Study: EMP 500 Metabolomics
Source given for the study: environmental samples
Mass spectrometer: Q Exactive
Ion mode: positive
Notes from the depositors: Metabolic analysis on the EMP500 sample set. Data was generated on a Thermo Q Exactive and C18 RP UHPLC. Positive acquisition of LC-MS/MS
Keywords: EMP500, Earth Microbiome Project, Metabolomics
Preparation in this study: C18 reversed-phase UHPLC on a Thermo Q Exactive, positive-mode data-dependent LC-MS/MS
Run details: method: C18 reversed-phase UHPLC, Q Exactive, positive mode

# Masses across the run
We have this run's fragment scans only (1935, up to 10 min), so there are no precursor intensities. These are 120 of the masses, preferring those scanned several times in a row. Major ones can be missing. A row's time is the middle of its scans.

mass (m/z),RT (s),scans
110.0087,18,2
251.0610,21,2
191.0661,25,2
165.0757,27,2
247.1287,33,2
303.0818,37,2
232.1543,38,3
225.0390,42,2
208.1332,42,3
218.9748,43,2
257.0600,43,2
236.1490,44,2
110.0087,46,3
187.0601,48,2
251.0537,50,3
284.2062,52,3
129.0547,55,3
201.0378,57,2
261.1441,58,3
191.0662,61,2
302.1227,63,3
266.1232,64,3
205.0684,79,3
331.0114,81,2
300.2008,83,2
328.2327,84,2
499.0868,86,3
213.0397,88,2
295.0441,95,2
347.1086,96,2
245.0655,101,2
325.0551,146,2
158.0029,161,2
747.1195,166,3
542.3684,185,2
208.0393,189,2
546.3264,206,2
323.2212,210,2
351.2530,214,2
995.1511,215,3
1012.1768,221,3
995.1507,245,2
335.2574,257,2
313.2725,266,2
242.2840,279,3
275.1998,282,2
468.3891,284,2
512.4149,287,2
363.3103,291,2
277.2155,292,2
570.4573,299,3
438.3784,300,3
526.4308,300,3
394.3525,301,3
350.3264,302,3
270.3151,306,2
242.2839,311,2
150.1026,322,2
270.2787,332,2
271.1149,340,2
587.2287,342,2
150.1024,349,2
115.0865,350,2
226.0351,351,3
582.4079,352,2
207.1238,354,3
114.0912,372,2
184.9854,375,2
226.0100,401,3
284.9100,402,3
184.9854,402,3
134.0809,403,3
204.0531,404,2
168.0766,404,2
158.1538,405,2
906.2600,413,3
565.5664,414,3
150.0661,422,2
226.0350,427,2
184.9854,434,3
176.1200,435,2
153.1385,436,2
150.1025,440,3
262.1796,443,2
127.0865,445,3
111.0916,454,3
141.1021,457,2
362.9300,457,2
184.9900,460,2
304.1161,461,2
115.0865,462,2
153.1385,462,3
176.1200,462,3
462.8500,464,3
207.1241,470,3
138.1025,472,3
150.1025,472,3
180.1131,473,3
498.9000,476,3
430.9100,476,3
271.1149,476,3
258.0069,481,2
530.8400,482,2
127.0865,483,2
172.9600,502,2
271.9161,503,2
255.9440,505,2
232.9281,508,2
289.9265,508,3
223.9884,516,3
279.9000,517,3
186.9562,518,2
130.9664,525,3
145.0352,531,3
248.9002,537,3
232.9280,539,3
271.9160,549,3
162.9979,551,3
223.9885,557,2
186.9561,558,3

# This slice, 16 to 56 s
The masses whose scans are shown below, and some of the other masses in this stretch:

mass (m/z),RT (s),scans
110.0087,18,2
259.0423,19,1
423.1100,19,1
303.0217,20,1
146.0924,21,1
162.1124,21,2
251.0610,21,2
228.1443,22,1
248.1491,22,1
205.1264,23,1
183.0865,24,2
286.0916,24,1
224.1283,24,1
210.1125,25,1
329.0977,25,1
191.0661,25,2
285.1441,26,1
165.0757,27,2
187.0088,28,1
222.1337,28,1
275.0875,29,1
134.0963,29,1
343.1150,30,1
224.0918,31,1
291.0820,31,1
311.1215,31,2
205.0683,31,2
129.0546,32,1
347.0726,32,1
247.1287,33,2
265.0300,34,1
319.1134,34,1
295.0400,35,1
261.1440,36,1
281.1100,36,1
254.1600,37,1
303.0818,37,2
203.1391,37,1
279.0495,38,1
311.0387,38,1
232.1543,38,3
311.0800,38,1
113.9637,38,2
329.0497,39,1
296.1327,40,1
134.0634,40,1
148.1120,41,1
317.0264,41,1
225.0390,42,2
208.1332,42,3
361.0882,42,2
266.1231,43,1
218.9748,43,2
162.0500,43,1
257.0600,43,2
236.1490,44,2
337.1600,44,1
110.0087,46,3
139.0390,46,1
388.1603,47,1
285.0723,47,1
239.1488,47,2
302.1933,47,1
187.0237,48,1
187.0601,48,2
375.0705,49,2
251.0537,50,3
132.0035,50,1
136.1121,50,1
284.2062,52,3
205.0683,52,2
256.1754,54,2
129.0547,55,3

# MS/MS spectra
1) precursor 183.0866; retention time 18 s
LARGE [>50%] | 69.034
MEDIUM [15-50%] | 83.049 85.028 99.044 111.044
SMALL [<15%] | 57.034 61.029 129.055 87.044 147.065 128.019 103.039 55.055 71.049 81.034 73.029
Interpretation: Tentative: Mannitol (C6H14O6, [M+H]+), C(O)(CO)C(O)C(O)C(O)CO, or a close isomer. Belongs to Organic oxygen compounds / Organooxygen compounds.

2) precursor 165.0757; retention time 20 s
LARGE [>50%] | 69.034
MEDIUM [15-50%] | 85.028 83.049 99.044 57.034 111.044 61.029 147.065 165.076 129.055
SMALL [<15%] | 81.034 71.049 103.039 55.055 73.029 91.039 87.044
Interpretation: Appears at about the same time as scan 1, and the two masses fit one molecule, C6H14O6, as [M+H]+ there and [M+H-H2O]+ here. So this ion is probably C6H13O5+.

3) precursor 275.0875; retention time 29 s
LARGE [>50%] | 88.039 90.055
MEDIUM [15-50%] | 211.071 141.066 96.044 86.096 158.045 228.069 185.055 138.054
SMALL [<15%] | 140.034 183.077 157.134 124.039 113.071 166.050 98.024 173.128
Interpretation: Neutral losses: CH2O2 + H2O to 211.071. Best ion formula, uncertain: C10H15N2O7+. (p = 0.83)

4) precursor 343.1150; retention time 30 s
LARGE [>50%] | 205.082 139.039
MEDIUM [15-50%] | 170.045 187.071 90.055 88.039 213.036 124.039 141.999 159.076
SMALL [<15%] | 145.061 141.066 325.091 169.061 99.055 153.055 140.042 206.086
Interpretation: Fragments with one fitting formula: 159.076 C6H11N2O3+, 145.061 C5H9N2O3+, 141.066 C6H9N2O2+, 90.055 C3H8NO2+, 88.039 C3H6NO2+. Tentative formulas, best first: C14H19N2O8+ 0.11. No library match.

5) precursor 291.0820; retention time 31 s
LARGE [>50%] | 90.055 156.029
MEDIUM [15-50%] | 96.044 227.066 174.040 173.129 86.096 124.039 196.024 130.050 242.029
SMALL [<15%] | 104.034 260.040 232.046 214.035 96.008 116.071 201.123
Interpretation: Neutral losses: CH5N to 260.040, CH2O2 + H2O to 227.066. Likely formula C10H14N2O8 ([M+H]+, ion C10H15N2O8+). (p = 0.89). Likely class: Carboxylic acids and derivatives.
Possible structures for C10H14N2O8 [M+H]+ (probability):
CC(NC(=O)C(CC(=O)O)NC(=O)C(=O)CO)C(=O)O (in silico): 0.09
CC(NC(=O)C(CO)NC(=O)C(=O)CC(=O)O)C(=O)O (in silico): 0.04
something else: 0.87

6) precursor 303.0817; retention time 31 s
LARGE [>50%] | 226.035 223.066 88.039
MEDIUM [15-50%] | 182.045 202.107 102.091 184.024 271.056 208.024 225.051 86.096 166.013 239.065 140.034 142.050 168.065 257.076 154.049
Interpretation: Neutral losses: CH4O to 271.056, CH2O2 to 257.076, CH2O2 + H2O to 239.065. Best ion formula, uncertain: C11H15N2O8+. (p = 0.59)

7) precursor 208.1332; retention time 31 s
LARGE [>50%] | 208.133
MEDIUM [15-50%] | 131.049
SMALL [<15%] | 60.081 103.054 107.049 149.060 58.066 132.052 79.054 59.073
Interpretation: Tentative: Phenylalanine betaine (C12H17NO2, [M+H]+), C[N+](C)(C)C(Cc1ccccc1)C(=O)[O-], or a close isomer.

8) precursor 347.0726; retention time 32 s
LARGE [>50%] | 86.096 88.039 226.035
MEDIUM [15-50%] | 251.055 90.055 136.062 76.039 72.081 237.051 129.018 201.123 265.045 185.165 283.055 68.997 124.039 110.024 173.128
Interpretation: Fragments with one fitting formula: 90.055 C3H8NO2+, 88.039 C3H6NO2+, 86.096 C5H12N+, 76.039 C2H6NO2+, 72.081 C4H10N+. Tentative formulas, best first: C13H19N2O5S2+ 0.09. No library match.

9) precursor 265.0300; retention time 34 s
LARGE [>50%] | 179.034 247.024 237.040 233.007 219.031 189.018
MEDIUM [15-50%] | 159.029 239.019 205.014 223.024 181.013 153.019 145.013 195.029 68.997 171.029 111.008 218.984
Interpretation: Fragments with one fitting formula: 111.008 C5H3O3+. Formula: undetermined. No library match.

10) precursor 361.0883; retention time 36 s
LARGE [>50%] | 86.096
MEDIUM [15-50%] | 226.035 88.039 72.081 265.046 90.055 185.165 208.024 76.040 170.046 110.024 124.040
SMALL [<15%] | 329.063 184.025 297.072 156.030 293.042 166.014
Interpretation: Neutral losses: CH4O to 329.063, CH2O2 + H2O to 297.072. Fragments with one fitting formula: 90.055 C3H8NO2+, 88.039 C3H6NO2+, 86.096 C5H12N+, 76.040 C2H6NO2+, 72.081 C4H10N+. Tentative formulas, best first: C14H21N2O5S2+ 0.26; C13H17N2O10+ 0.10. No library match.

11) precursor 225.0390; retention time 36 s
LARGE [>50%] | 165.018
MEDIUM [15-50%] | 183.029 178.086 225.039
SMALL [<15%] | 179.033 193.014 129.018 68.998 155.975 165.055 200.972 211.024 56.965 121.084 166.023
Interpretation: Ion formula C10H9O6+; adduct and structure open. (p = 1.00)

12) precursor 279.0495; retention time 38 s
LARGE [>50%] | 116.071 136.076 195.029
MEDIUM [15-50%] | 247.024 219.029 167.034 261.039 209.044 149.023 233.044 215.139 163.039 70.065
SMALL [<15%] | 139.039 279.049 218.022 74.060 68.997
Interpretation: Neutral losses: H2O to 261.039, CH4O to 247.024, CH2O2 to 233.044, C2H4O2 to 219.029. Fragments with one fitting formula: 139.039 C7H7O3+, 116.071 C5H10NO2+, 74.060 C3H8NO+, 70.065 C4H8N+. Formula: undetermined. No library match.

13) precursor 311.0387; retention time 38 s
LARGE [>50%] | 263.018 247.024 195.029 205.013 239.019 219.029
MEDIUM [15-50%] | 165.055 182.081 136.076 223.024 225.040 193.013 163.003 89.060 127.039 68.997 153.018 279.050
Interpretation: Best ion formula, uncertain: C13H11O9+. (p = 0.63)

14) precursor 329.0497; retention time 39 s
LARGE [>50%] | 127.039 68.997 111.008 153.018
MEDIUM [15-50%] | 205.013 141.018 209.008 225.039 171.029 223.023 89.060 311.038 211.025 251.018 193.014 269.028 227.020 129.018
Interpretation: Ion formula C13H13O10+; adduct and structure open. (p = 0.98)

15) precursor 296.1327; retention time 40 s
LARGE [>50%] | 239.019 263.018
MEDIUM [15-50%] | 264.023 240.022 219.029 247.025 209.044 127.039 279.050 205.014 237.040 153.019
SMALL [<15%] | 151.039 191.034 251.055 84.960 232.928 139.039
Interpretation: Best ion formula, uncertain: C11H22NO8+. A better scan would help confirm this. Much of the strong signal is not assigned to this ion.

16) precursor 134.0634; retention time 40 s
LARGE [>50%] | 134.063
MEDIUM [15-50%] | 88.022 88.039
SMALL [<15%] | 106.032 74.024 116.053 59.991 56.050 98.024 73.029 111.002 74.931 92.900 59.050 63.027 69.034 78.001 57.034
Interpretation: Neutral losses: H2O to 116.053, C2H4 to 106.032, C2H6O to 88.022. Likely formula C5H11NOS ([M+H]+, ion C5H12NOS+). (p = 0.79)

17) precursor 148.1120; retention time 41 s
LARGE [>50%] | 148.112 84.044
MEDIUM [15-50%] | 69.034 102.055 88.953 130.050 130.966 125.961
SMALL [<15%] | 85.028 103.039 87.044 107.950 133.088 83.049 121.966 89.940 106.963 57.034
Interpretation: Best ion formula, uncertain: C10H14N+. A better scan would help confirm this. Much of the strong signal is not assigned to this ion.

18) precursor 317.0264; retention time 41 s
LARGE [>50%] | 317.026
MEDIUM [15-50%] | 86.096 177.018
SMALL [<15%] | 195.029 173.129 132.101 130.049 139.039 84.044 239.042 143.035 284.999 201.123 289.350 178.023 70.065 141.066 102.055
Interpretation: Fragments with one fitting formula: 139.039 C7H7O3+, 130.049 C5H8NO3+, 86.096 C5H12N+, 84.044 C4H6NO+, 70.065 C4H8N+. Tentative formulas, best first: C11H13N2O5S2+ 0.24. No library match.

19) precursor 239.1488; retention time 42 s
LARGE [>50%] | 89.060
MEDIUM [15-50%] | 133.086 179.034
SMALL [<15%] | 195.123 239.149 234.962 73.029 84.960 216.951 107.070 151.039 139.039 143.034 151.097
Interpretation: [M+H]+ of C10H22O6; a weak lead is pentaethylene glycol, OCCOCCOCCOCCOCCO or something close to it. (p = 0.65). Likely class: Organooxygen compounds.
Possible structures for C10H22O6 [M+H]+ (probability):
pentaethylene glycol, OCCOCCOCCOCCOCCO: 0.43
2-[2-[1-[2-(2-hydroxyethoxy)ethoxy]ethoxy]ethoxy]ethanol, CC(OCCOCCO)OCCOCCO: 0.03
something else: 0.54

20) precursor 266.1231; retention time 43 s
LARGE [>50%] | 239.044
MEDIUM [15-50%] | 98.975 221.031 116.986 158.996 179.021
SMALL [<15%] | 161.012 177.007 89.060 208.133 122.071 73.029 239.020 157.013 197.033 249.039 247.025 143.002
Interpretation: Fragments with one fitting formula: 89.060 C4H9O2+, 73.029 C3H5O2+. Formula: undetermined. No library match.

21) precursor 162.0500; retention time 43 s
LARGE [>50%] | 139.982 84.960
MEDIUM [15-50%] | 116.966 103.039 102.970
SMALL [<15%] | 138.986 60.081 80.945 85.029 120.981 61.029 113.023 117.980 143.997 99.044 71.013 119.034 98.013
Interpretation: Fragments with one fitting formula: 61.029 C2H5O2+. Formula: undetermined. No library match.

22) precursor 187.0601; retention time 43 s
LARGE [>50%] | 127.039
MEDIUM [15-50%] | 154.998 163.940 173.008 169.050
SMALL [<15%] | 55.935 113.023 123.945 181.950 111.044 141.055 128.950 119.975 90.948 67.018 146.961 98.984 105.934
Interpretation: Neutral losses: H2O to 169.050, C2H4O2 to 127.039. Likely formula C8H10O5 ([M+H]+, ion C8H11O5+). (p = 0.80)

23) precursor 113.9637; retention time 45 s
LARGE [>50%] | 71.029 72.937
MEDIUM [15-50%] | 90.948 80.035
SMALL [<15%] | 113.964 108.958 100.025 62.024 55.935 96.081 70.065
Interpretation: Probably not a sample metabolite as such: iron adduct ion, FeC2H4NO+. (p = 0.97)

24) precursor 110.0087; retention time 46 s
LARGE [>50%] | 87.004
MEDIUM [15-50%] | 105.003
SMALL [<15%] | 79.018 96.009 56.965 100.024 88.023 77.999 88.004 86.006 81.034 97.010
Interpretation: Probably not a sample metabolite as such: magnesium adduct ion, MgC3H4NO2+. (p = 0.94)

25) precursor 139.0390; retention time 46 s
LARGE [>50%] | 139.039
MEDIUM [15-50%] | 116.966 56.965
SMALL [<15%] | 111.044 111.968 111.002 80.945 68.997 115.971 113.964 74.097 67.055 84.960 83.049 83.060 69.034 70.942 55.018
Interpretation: Neutral losses: CO to 111.044. Likely formula C7H6O3 ([M+H]+, ion C7H7O3+).

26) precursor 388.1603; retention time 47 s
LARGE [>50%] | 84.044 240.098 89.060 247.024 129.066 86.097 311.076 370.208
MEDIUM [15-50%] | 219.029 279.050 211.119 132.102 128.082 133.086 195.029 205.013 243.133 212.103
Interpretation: Fragments with one fitting formula: 133.086 C6H13O3+, 129.066 C5H9N2O2+, 89.060 C4H9O2+, 86.097 C5H12N+, 84.044 C4H6NO+. Tentative formulas, best first: C18H22N5O5+ 0.12. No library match.

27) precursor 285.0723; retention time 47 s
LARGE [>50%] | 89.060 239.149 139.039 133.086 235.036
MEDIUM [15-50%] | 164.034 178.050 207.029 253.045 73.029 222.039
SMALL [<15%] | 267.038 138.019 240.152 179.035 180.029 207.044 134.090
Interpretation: Best ion formula, uncertain: C11H13N2O7+. This ion alone may not settle the call. (p = 0.63)

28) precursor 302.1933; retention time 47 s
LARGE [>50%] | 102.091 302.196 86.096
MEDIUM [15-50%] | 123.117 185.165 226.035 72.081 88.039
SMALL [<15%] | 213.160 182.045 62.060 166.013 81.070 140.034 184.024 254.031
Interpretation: Best ion formula, uncertain: C15H28NO5+. (p = 0.74).
Possible structures for C15H27NO5 [M+H]+ (probability):
CC1(C)CC(OC(=O)CCC(=O)O)CC(C)(C)N1CCO: 0.17
CCON1C(C)(C)CC(OC(=O)CCC(=O)O)CC1(C)C: 0.05
something else: 0.78

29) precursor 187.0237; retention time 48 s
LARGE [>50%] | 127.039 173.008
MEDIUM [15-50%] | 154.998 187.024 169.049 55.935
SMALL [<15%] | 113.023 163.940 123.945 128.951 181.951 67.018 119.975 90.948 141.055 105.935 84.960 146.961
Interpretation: Neutral losses: CH4O to 154.998, C2H2O3 to 113.023. Likely formula C7H6O6 ([M+H]+, ion C7H7O6+). (p = 0.79)

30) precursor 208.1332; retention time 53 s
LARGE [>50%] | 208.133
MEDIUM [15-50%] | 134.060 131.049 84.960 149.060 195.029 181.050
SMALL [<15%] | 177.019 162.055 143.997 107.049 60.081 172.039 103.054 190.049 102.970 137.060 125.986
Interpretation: Neutral losses: C3H9N to 149.060. Ion formula C12H18NO2+; adduct and structure open. A better scan would help confirm this.

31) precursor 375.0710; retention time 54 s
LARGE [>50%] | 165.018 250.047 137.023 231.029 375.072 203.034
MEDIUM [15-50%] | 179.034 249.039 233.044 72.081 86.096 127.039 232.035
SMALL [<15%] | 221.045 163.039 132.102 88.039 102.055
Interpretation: Fragments with one fitting formula: 127.039 C6H7O3+, 102.055 C4H8NO2+, 88.039 C3H6NO2+, 86.096 C5H12N+, 72.081 C4H10N+. Formula: undetermined. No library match.

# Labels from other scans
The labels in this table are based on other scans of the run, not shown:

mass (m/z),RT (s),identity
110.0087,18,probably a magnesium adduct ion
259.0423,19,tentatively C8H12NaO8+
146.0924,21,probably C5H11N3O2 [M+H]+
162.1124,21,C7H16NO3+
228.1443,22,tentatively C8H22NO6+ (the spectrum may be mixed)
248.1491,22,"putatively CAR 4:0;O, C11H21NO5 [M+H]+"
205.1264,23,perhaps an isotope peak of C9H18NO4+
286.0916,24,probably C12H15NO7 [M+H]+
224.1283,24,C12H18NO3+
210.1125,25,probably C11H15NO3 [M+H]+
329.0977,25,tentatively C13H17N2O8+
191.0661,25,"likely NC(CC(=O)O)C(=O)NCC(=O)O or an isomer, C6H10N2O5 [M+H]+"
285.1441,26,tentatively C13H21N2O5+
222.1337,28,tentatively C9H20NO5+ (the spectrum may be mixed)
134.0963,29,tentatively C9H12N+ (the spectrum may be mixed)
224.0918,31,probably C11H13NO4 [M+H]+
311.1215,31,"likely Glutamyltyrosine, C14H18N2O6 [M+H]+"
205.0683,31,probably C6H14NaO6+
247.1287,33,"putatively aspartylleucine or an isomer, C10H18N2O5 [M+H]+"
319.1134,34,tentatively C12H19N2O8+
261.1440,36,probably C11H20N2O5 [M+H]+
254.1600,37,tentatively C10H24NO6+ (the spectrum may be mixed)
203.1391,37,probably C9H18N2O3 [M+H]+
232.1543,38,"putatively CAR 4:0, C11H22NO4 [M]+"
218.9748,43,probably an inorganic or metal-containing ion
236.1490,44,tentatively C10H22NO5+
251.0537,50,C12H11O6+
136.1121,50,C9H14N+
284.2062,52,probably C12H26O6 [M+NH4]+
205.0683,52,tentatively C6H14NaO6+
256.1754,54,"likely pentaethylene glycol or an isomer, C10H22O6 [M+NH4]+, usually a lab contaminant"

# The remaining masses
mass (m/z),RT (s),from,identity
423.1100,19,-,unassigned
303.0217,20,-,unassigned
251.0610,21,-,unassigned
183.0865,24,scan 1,"tentatively Mannitol or an isomer, C6H14O6 [M+H]+"
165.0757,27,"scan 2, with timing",probably [M+H-H2O]+ of the molecule that gives 183.0865 (tentatively Mannitol or an isomer)
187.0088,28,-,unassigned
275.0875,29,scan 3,tentatively C10H15N2O7+
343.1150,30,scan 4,unassigned
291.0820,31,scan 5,probably C10H14N2O8 [M+H]+
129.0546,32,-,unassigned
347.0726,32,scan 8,unassigned
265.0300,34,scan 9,unassigned
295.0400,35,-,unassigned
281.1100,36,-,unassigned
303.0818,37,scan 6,tentatively C11H15N2O8+
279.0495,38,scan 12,unassigned
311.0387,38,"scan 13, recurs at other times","tentatively C13H11O9+ (perhaps background, or a peak's tail)"
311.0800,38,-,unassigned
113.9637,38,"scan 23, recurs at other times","probably an iron adduct ion (perhaps background, or a peak's tail)"
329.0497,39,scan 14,C13H13O10+
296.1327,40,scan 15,tentatively C11H22NO8+ (the spectrum may be mixed)
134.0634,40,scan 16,probably C5H11NOS [M+H]+
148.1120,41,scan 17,tentatively C10H14N+ (the spectrum may be mixed)
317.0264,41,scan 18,unassigned
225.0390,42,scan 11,C10H9O6+
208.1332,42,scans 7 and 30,"tentatively Phenylalanine betaine or an isomer, C12H17NO2 [M+H]+"
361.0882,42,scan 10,unassigned
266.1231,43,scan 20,unassigned
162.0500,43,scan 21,unassigned
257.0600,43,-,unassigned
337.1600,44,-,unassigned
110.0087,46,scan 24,probably a magnesium adduct ion
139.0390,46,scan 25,probably C7H6O3 [M+H]+
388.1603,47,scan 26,unassigned
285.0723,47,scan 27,tentatively C11H13N2O7+
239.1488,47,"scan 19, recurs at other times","tentatively pentaethylene glycol or an isomer, C10H22O6 [M+H]+, usually a lab contaminant (perhaps background, or a peak's tail)"
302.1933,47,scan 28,tentatively C15H28NO5+
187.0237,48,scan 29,probably C7H6O6 [M+H]+
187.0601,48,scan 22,probably C8H10O5 [M+H]+
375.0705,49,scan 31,unassigned
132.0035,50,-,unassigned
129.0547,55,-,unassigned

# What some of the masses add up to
- At 24 s, 2 masses probably come from one molecule, tentatively Mannitol or an isomer (C6H14O6): 183.0865 [M+H]+ and 165.0757 [M+H-H2O]+.